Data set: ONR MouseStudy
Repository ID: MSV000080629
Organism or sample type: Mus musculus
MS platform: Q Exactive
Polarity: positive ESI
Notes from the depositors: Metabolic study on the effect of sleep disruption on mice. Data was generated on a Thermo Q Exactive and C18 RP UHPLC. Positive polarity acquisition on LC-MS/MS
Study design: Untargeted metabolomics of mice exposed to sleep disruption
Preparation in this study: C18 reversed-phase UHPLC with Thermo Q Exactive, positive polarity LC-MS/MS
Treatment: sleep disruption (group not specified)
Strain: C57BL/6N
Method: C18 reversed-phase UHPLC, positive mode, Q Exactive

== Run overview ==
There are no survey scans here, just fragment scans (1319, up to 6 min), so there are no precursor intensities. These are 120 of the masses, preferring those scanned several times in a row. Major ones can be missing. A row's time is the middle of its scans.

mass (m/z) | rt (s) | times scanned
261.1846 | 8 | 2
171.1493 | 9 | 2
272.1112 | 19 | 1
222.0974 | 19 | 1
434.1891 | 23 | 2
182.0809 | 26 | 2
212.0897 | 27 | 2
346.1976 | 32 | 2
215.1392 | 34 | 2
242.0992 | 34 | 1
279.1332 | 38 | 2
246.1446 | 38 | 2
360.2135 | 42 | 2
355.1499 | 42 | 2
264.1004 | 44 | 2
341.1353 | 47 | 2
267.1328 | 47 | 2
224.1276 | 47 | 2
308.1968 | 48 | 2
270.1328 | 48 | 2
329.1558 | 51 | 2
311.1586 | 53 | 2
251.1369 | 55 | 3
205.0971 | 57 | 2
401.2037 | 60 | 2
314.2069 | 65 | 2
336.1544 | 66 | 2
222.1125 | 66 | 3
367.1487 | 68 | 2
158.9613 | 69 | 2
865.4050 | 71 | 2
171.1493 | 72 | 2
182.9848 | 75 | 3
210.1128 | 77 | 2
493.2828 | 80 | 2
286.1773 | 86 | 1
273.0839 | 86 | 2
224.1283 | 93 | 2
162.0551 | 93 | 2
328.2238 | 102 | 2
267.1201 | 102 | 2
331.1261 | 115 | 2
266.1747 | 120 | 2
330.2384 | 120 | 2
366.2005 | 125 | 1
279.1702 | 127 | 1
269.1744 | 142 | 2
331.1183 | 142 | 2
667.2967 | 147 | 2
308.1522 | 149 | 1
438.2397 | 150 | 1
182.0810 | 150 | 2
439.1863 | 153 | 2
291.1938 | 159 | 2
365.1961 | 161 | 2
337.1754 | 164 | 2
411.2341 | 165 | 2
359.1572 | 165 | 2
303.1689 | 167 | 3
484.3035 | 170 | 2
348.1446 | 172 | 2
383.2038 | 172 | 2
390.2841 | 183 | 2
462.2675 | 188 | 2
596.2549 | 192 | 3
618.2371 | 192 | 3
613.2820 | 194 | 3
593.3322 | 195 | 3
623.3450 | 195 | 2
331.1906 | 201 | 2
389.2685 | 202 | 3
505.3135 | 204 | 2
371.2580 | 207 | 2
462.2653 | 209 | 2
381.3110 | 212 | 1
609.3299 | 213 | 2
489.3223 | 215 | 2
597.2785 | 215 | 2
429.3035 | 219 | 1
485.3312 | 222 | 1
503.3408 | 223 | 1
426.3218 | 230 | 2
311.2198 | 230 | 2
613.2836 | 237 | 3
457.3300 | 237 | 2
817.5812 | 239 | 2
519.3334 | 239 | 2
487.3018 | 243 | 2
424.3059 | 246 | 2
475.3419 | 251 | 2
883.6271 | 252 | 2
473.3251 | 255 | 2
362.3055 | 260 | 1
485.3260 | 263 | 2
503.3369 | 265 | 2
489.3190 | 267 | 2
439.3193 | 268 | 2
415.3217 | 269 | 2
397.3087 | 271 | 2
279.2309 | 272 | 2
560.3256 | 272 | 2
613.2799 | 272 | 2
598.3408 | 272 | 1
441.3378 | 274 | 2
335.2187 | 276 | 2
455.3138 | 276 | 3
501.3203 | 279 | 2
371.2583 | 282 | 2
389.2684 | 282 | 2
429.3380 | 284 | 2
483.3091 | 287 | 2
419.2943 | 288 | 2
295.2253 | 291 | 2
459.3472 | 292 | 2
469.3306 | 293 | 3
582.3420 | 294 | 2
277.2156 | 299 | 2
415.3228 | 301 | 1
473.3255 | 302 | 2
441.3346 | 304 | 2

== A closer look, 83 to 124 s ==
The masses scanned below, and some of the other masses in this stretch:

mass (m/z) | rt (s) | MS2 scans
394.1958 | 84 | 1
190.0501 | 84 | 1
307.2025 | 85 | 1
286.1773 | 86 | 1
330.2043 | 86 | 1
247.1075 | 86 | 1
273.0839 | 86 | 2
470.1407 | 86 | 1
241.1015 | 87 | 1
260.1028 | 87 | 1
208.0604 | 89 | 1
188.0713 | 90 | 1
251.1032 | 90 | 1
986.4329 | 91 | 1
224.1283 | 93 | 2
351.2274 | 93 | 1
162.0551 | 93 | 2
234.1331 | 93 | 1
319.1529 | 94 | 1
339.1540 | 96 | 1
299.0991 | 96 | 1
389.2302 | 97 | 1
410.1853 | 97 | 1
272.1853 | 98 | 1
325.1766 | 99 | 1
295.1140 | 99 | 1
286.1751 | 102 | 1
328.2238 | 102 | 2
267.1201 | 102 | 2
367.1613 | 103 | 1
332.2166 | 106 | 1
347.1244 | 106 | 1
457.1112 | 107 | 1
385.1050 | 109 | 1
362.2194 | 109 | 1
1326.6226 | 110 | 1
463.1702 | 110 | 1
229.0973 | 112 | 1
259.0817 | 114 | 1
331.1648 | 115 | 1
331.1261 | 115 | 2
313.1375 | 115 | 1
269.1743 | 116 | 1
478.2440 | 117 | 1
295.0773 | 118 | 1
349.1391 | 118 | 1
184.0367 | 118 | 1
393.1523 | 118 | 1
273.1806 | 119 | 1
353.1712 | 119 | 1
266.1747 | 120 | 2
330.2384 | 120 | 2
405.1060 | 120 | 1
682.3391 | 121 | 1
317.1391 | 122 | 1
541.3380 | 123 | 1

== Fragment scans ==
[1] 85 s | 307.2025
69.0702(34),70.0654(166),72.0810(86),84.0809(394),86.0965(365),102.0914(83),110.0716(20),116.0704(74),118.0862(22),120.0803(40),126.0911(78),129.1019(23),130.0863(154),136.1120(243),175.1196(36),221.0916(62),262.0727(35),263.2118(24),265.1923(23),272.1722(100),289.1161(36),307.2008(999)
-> Composition C17H27N2O3+; not identified further. Confidence 0.99.
Annotated peaks: 307.2008 C17H27N2O3+ precursor | 265.1923 C15H25N2O2+ (C2H2O lost) | 263.2118 C16H27N2O+ (CO2 lost) | 221.0916 C11H13N2O3+ (C6H14 lost) | 136.1120 C9H14N+ | 130.0863 C6H12NO2+ | 129.1019 C6H13N2O+ | 126.0911 C7H12NO+ | 120.0803 C8H10N+ | 118.0862 C5H12NO2+ | 116.0704 C5H10NO2+ | 102.0914 C5H12NO+ | 86.0965 C5H12N+ | 84.0809 C5H10N+ | 72.0810 C4H10N+ | 70.0654 C4H8N+ | 69.0702 C5H9+

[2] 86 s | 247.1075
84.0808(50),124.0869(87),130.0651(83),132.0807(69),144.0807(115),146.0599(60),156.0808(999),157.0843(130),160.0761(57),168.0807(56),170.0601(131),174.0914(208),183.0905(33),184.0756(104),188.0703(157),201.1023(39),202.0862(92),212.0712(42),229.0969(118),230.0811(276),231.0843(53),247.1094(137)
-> Likely formula C13H14N2O3 ([M+H]+, ion C13H15N2O3+). Confidence 0.95.
Annotated peaks: 247.1094 C13H15N2O3+ precursor | 230.0811 C13H12NO3+ (NH3 lost) | 229.0969 C13H13N2O2+ (H2O lost) | 212.0712 C13H10NO2+ (H2O + NH3 lost) | 202.0862 C12H12NO2+ (CH3NO lost) | 188.0703 C11H10NO2+ (C2H5NO lost) | 184.0756 C12H10NO+ (CH5NO2 lost) | 174.0914 C11H12NO+ (C2H3NO2 lost) | 170.0601 C11H8NO+ (C2H7NO2 lost) | 168.0807 C12H10N+ (CH5NO3 lost) | 160.0761 C10H10NO+ (C3H5NO2 lost) | 156.0808 C11H10N+ (C2H5NO3 lost) | 146.0599 C9H8NO+ | 144.0807 C10H10N+ | 132.0807 C9H10N+ | 130.0651 C9H8N+ | 84.0808 C5H10N+
Chance of each structure for C13H14N2O3 [M+H]+: O=C(O)C1Cc2c([nH]c3ccccc23)C(CO)N1: 0.43 | 2-amino-5-(1H-indol-3-yl)-4-oxopentanoic acid, NC(CC(=O)Cc1c[nH]c2ccccc12)C(=O)O: 0.04 | none of these: 0.53

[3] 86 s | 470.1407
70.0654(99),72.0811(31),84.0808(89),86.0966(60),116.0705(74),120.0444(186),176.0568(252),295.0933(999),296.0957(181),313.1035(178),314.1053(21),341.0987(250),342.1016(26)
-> Likely formula C20H19N7O7 ([M+H]+, ion C20H20N7O7+). Confidence 0.99. Likely class: Carboxylic acids and derivatives.
Annotated peaks: 341.0987 C15H13N6O4+ | 176.0568 C7H6N5O+ | 120.0444 C7H6NO+ | 116.0705 C5H10NO2+ | 86.0966 C5H12N+ | 84.0808 C5H10N+ | 70.0654 C4H8N+
Chance of each structure for C20H19N7O7 [M+H]+: N=c1nc(O)c2nc(CN(C=O)c3ccc(C(=O)NC(CCC(=O)O)C(=O)O)cc3)cnc2[nH]1: 0.45 | none of these: 0.55

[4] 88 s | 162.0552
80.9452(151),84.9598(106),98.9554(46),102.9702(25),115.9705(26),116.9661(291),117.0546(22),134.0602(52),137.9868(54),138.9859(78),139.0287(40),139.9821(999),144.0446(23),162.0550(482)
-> Composition C9H8NO2+; not identified further. May be an in-source fragment. Much of the strong signal is not assigned to this ion.

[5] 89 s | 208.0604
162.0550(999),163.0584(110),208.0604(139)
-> Likely formula C10H9NO4 ([M+H]+, ion C10H10NO4+). Confidence 0.98.
Annotated peaks: 208.0604 C10H10NO4+ precursor | 162.0550 C9H8NO2+ (CH2O2 lost)

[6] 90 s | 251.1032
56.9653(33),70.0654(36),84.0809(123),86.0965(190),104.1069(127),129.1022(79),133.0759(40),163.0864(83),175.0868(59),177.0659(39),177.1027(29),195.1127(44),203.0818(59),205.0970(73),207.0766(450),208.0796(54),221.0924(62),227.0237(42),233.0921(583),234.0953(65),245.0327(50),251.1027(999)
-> Composition C12H15N2O4+; not identified further. Confidence 0.96.
Annotated peaks: 251.1027 C12H15N2O4+ precursor | 233.0921 C12H13N2O3+ (H2O lost) | 221.0924 C11H13N2O3+ (CH2O lost) | 207.0766 C10H11N2O3+ (C2H4O lost) | 205.0970 C11H13N2O2+ (CH2O2 lost) | 203.0818 C11H11N2O2+ (CH4O2 lost) | 195.1127 C10H15N2O2+ (C2O2 lost) | 177.1027 C10H13N2O+ (C2H2O3 lost) | 177.0659 C9H9N2O2+ (C3H6O2 lost) | 175.0868 C10H11N2O+ (C2H4O3 lost) | 163.0864 C9H11N2O+ (C3H4O3 lost) | 133.0759 C8H9N2+ | 84.0809 C5H10N+ | 70.0654 C4H8N+

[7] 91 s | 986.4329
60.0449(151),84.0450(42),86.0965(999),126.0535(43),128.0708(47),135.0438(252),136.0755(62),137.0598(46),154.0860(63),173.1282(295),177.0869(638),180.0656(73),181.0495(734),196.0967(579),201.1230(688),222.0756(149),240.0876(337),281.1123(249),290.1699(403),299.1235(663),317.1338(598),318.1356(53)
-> By mass alone: 86.0965 C5H12N+, 60.0449 C2H6NO+. Commonly read as 86.0965 (leucine or isoleucine immonium), though other structures fit.

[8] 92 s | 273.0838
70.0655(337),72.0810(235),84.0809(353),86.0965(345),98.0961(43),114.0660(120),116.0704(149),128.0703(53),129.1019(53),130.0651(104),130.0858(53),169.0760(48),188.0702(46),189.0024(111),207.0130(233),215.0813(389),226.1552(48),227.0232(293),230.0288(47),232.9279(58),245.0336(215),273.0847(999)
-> Composition C12H14N2NaO4+; not identified further. This ion alone may not settle the call. Confidence 0.92.
Annotated peaks: 273.0847 C12H14N2NaO4+ precursor | 230.0288 C9H7N2NaO4+• | 215.0813 C12H11N2O2+ | 189.0024 C7H4NNaO4+• | 188.0702 C11H10NO2+ (CH4NNaO2 lost) | 169.0760 C11H9N2+ | 130.0858 C6H12NO2+ | 130.0651 C9H8N+ | 128.0703 C6H10NO2+ | 116.0704 C5H10NO2+ | 98.0961 C6H12N+ | 84.0809 C5H10N+ | 72.0810 C4H10N+ | 70.0655 C4H8N+

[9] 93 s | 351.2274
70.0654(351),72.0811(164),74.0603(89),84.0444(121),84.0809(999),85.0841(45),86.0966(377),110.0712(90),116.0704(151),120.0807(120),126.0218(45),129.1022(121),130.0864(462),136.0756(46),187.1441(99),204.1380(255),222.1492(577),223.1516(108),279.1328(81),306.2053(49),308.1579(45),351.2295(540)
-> Best ion formula, uncertain: C19H31N2O4+. Confidence 0.67.
Annotated peaks: 351.2295 C19H31N2O4+ precursor | 306.2053 C18H28NO3+ (CH3NO lost) | 279.1328 C14H19N2O4+ (C5H12 lost) | 222.1492 C13H20NO2+ | 204.1380 C13H18NO+ | 187.1441 C9H19N2O2+ | 136.0756 C8H10NO+ | 130.0864 C6H12NO2+ | 129.1022 C6H13N2O+ | 120.0807 C8H10N+ | 116.0704 C5H10NO2+ | 86.0966 C5H12N+ | 84.0809 C5H10N+ | 84.0444 C4H6NO+ | 74.0603 C3H8NO+ | 72.0811 C4H10N+ | 70.0654 C4H8N+

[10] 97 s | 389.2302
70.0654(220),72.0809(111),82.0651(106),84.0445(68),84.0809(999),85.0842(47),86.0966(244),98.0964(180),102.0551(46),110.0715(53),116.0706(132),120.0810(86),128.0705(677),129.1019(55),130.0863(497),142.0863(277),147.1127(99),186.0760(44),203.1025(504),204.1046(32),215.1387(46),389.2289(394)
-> Likely formula C18H32N2O7 ([M+H]+, ion C18H33N2O7+). Confidence 0.95. Likely class: Carboxylic acids and derivatives.
Annotated peaks: 389.2289 C18H33N2O7+ precursor | 215.1387 C10H19N2O3+ | 203.1025 C8H15N2O4+ | 186.0760 C8H12NO4+ | 147.1127 C6H15N2O2+ | 142.0863 C7H12NO2+ | 130.0863 C6H12NO2+ | 129.1019 C6H13N2O+ | 128.0705 C6H10NO2+ | 120.0810 C8H10N+ | 116.0706 C5H10NO2+ | 102.0551 C4H8NO2+ | 98.0964 C6H12N+ | 86.0966 C5H12N+ | 84.0809 C5H10N+ | 84.0445 C4H6NO+ | 82.0651 C5H8N+ | 72.0809 C4H10N+ | 70.0654 C4H8N+

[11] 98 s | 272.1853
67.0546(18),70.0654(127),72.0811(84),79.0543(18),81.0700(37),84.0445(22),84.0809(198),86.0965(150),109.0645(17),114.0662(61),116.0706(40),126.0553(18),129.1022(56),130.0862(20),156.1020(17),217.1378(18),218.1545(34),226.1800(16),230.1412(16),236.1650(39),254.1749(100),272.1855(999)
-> Composition C14H26NO4+; not identified further. Confidence 0.99.
Annotated peaks: 272.1855 C14H26NO4+ precursor | 254.1749 C14H24NO3+ (H2O lost) | 236.1650 C14H22NO2+ (2 H2O lost) | 226.1800 C13H24NO2+ (CH2O2 lost) | 218.1545 C14H20NO+ (3 H2O lost) | 156.1020 C8H14NO2+ | 130.0862 C6H12NO2+ | 126.0553 C6H8NO2+ | 116.0706 C5H10NO2+ | 109.0645 C7H9O+ | 86.0965 C5H12N+ | 84.0809 C5H10N+ | 84.0445 C4H6NO+ | 81.0700 C6H9+ | 79.0543 C6H7+ | 72.0811 C4H10N+ | 70.0654 C4H8N+ | 67.0546 C5H7+

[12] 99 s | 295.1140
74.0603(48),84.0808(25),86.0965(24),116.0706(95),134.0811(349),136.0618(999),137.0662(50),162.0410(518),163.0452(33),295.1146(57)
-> Likely formula C11H14N6O4 ([M+H]+, ion C11H15N6O4+). Confidence 0.99.
Annotated peaks: 295.1146 C11H15N6O4+ precursor | 162.0410 C6H4N5O+ | 136.0618 C5H6N5+ | 134.0811 C5H12NO3+ | 116.0706 C5H10NO2+ | 74.0603 C3H8NO+
Chance of each structure for C11H14N6O4 [M+H]+: COC(=O)C(NC(=O)Nc1ncnc2nc[nH]c12)C(C)O (in silico): 0.21 | none of these: 0.79

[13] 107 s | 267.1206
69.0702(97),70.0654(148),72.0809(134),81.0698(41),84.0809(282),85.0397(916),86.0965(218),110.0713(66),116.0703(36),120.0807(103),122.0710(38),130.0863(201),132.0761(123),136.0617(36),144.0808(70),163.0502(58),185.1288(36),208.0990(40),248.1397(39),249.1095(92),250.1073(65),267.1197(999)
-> Formula candidates: C10H15N6O3+ 0.40. Losses from the precursor: H2O to 249.1095. By mass alone: 144.0808 C10H10N+, 130.0863 C6H12NO2+, 120.0807 C8H10N+, 86.0965 C5H12N+, 85.0397 C3H5N2O+, 84.0809 C5H10N+, 72.0809 C4H10N+, 70.0654 C4H8N+, 69.0702 C5H9+. Commonly read as 86.0965 (leucine or isoleucine immonium), 84.0809 (lysine or pipecolate immonium), 70.0654 (proline immonium), though other structures fit.

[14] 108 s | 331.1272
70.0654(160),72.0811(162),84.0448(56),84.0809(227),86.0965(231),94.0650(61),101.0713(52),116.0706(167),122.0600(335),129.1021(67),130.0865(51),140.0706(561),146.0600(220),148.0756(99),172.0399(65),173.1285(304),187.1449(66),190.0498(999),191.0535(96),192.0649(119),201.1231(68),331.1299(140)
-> Best ion formula, uncertain: C17H19N2O5+. Confidence 0.50.
Annotated peaks: 331.1299 C17H19N2O5+ precursor | 192.0649 C10H10NO3+ | 190.0498 C10H8NO3+ | 172.0399 C10H6NO2+ | 148.0756 C9H10NO+ | 146.0600 C9H8NO+ | 140.0706 C7H10NO2+ | 130.0865 C6H12NO2+ | 129.1021 C6H13N2O+ | 122.0600 C7H8NO+ | 116.0706 C5H10NO2+ | 101.0713 C4H9N2O+ | 94.0650 C6H8N+ | 86.0965 C5H12N+ | 84.0809 C5H10N+ | 84.0448 C4H6NO+ | 72.0811 C4H10N+ | 70.0654 C4H8N+

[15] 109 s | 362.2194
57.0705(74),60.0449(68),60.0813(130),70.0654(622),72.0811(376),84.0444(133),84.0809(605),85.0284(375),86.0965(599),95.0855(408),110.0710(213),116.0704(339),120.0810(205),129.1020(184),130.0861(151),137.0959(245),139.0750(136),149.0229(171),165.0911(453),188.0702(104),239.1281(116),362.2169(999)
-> Likely the lipid CAR 10:1;O3 (C17H31NO7, [M+H]+). A better scan would help confirm this. Confidence 0.72.
Annotated peaks: 362.2169 C17H32NO7+ precursor | 188.0702 C11H10NO2+ | 165.0911 C10H13O2+ | 149.0229 C8H5O3+ | 139.0750 C8H11O2+ | 137.0959 C9H13O+ | 130.0861 C6H12NO2+ | 120.0810 C8H10N+ | 116.0704 C5H10NO2+ | 95.0855 C7H11+ | 86.0965 C5H12N+ | 85.0284 C4H5O2+ | 84.0809 C5H10N+ | 84.0444 C4H6NO+ | 72.0811 C4H10N+ | 70.0654 C4H8N+ | 60.0813 C3H10N+ | 60.0449 C2H6NO+ | 57.0705 C4H9+

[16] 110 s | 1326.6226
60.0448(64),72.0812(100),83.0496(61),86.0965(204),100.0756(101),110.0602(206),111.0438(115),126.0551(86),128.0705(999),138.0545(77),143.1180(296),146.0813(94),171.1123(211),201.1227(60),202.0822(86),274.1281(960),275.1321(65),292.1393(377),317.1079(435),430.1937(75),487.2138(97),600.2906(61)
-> By mass alone: 146.0813 C6H12NO3+, 143.1180 C7H15N2O+, 126.0551 C6H8NO2+, 110.0602 C6H8NO+, 86.0965 C5H12N+, 83.0496 C5H7O+, 72.0812 C4H10N+, 60.0448 C2H6NO+. Commonly read as 86.0965 (leucine or isoleucine immonium), though other structures fit.

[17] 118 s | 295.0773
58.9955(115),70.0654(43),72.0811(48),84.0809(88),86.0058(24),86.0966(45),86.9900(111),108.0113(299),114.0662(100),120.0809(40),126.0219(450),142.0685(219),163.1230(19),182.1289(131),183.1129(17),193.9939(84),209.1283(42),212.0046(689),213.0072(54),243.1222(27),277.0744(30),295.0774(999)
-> Likely formula C10H18N2O4S2 ([M+H]+, ion C10H19N2O4S2+). Confidence 0.79. Likely class: Carboxylic acids and derivatives.
Annotated peaks: 295.0774 C10H19N2O4S2+ precursor | 212.0046 C5H10NO4S2+ (C5H9N lost) | 193.9939 C5H8NO3S2+ | 142.0685 C7H12NS+ | 126.0219 C2H8NO3S+ | 120.0809 C8H10N+ | 108.0113 C2H6NO2S+ | 86.9900 C3H3OS+ | 86.0966 C5H12N+ | 84.0809 C5H10N+ | 72.0811 C4H10N+ | 70.0654 C4H8N+ | 58.9955 C2H3S+
Chance of each structure for C10H18N2O4S2 [M+H]+: CCC(C)C1=NC(C(=O)NCCS(=O)(=O)O)CS1: 0.48 | none of these: 0.52

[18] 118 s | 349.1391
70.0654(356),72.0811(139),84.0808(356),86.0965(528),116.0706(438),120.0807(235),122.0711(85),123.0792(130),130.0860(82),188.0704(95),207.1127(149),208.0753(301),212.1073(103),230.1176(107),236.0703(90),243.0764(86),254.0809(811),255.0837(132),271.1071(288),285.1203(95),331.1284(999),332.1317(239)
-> Formula candidates: C17H21N2O6+ 0.88. The first would be C17H20N2O6 as [M+H]+. Assuming C17H21N2O6+: fragments: 331.1284 C17H19N2O5+, 271.1071 C15H15N2O3+, 254.0809 C15H12NO3+, 243.0764 C13H11N2O3+, 236.0703 C15H10NO2+, 230.1176 C14H16NO2+, 212.1073 C14H14NO+, 208.0753 C14H10NO+, 207.1127 C11H15N2O2+, 188.0704 C11H10NO2+, 130.0860 C6H12NO2+, 120.0807 C8H10N+, 116.0706 C5H10NO2+, 86.0965 C5H12N+, 84.0808 C5H10N+, 72.0811 C4H10N+, 70.0654 C4H8N+. Losses from the precursor: H2O to 331.1284.

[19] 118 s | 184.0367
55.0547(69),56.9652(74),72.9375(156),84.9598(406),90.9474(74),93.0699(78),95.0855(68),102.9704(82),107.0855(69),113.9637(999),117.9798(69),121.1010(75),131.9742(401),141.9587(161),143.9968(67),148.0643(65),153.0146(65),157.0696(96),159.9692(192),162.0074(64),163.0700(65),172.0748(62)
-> Reads as inorganic or metal-containing ion. A better scan would help confirm this. Confidence 0.78.

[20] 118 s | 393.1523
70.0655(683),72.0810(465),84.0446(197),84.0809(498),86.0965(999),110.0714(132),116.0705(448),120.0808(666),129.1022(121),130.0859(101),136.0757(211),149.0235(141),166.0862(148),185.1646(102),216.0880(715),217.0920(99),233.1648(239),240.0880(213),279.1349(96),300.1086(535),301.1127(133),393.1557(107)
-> [M+H]+ of C16H20N6O6; best candidate, uncertain: COC(=O)NC(C(=O)OC)C(O)Cc1c(C)nc2n(C)c3nc[nH]c3c(=O)n12. Confidence 0.51.
Annotated peaks: 393.1557 C16H21N6O6+ precursor | 300.1086 C14H14N5O3+ (C2H7NO3 lost) | 233.1648 C14H21N2O+ | 216.0880 C10H10N5O+ | 166.0862 C9H12NO2+ | 149.0235 C8H5O3+ | 136.0757 C8H10NO+ | 130.0859 C6H12NO2+ | 129.1022 C6H13N2O+ | 120.0808 C8H10N+ | 116.0705 C5H10NO2+ | 110.0714 C5H8N3+ | 86.0965 C5H12N+ | 84.0809 C5H10N+ | 84.0446 C4H6NO+ | 72.0810 C4H10N+ | 70.0655 C4H8N+
Chance of each structure for C16H20N6O6 [M+H]+: COC(=O)NC(C(=O)OC)C(O)Cc1c(C)nc2n(C)c3nc[nH]c3c(=O)n12: 0.51 | none of these: 0.49

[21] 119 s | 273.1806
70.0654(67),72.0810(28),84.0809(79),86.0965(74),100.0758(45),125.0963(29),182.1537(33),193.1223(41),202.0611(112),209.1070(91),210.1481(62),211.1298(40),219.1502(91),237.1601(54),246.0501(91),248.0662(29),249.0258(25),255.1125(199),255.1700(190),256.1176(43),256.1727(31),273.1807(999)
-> Best ion formula, uncertain: C13H25N2O4+. Confidence 0.50.
Annotated peaks: 273.1807 C13H25N2O4+ precursor | 255.1700 C13H23N2O3+ (H2O lost) | 237.1601 C13H21N2O2+ (2 H2O lost) | 219.1502 C13H19N2O+ (3 H2O lost) | 210.1481 C12H20NO2+ (CH5NO2 lost) | 193.1223 C12H17O2+ | 182.1537 C11H20NO+ (C2H5NO3 lost) | 125.0963 C8H13O+ | 100.0758 C5H10NO+ | 86.0965 C5H12N+ | 84.0809 C5H10N+ | 72.0810 C4H10N+ | 70.0654 C4H8N+

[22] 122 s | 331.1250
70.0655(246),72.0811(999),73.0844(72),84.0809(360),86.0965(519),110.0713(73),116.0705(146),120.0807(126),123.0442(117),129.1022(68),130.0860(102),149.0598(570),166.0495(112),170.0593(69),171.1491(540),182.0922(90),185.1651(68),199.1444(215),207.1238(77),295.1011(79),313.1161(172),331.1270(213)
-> Formula candidates: C12H19N4O7+ 0.55. The first would be C12H18N4O7 as [M+H]+. Assuming C12H19N4O7+: fragment formulas: 313.1161 C12H17N4O6+, 199.1444 C10H19N2O2+, 182.0922 C8H12N3O2+, 171.1491 C9H19N2O+, 170.0593 C11H8NO+, 166.0495 C8H8NO3+, 149.0598 C9H9O2+, 130.0860 C6H12NO2+, 129.1022 C6H13N2O+, 123.0442 C7H7O2+, 120.0807 C8H10N+, 116.0705 C5H10NO2+, 110.0713 C5H8N3+, 86.0965 C5H12N+, 84.0809 C5H10N+, 72.0811 C4H10N+, 70.0655 C4H8N+. Losses from the precursor: H2O to 313.1161.

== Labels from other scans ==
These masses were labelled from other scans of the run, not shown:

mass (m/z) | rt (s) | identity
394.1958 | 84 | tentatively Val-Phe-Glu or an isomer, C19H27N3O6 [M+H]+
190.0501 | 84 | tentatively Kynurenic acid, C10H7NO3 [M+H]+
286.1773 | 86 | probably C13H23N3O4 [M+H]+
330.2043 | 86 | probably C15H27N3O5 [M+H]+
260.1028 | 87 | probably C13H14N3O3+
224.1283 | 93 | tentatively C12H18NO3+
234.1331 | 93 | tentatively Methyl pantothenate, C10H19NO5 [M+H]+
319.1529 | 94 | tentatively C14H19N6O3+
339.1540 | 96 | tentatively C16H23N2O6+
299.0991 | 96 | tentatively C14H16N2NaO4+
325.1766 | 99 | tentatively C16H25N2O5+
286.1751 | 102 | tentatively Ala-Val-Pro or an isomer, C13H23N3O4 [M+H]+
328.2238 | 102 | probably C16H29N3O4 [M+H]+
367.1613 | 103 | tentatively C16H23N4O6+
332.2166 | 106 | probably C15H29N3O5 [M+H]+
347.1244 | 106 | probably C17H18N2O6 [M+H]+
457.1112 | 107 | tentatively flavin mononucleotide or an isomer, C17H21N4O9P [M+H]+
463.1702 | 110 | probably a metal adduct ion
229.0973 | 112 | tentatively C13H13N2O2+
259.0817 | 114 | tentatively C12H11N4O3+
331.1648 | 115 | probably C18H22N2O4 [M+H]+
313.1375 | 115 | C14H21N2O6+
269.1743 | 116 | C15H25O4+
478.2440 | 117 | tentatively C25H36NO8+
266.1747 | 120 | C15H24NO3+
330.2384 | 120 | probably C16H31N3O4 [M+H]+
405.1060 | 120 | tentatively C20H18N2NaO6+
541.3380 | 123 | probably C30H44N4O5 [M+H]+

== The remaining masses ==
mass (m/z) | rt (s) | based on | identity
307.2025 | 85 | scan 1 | C17H27N2O3+
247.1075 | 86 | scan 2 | probably C13H14N2O3 [M+H]+
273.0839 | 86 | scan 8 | probably C12H14N2NaO4+
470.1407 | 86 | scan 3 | probably C20H19N7O7 [M+H]+
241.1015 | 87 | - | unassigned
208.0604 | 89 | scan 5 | probably C10H9NO4 [M+H]+
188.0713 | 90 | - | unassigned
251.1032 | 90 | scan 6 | C12H15N2O4+
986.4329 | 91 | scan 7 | unassigned
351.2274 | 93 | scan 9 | tentatively C19H31N2O4+
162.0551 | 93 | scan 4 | probably C9H8NO2+ (the spectrum may be mixed)
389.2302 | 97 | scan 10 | probably C18H32N2O7 [M+H]+
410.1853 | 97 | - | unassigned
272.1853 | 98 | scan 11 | C14H26NO4+
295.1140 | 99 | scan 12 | probably C11H14N6O4 [M+H]+
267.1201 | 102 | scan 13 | unassigned
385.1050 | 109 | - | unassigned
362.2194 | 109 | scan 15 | likely CAR 10:1;O3, C17H31NO7 [M+H]+
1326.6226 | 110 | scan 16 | unassigned
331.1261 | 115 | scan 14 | tentatively C17H19N2O5+
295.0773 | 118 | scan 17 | probably C10H18N2O4S2 [M+H]+
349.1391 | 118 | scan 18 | unassigned
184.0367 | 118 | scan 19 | probably an inorganic or metal-containing ion
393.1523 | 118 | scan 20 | tentatively COC(=O)NC(C(=O)OC)C(O)Cc1c(C)nc2n(C)c3nc[nH]c3c(=O)n12, C16H20N6O6 [M+H]+
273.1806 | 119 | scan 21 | tentatively C13H25N2O4+
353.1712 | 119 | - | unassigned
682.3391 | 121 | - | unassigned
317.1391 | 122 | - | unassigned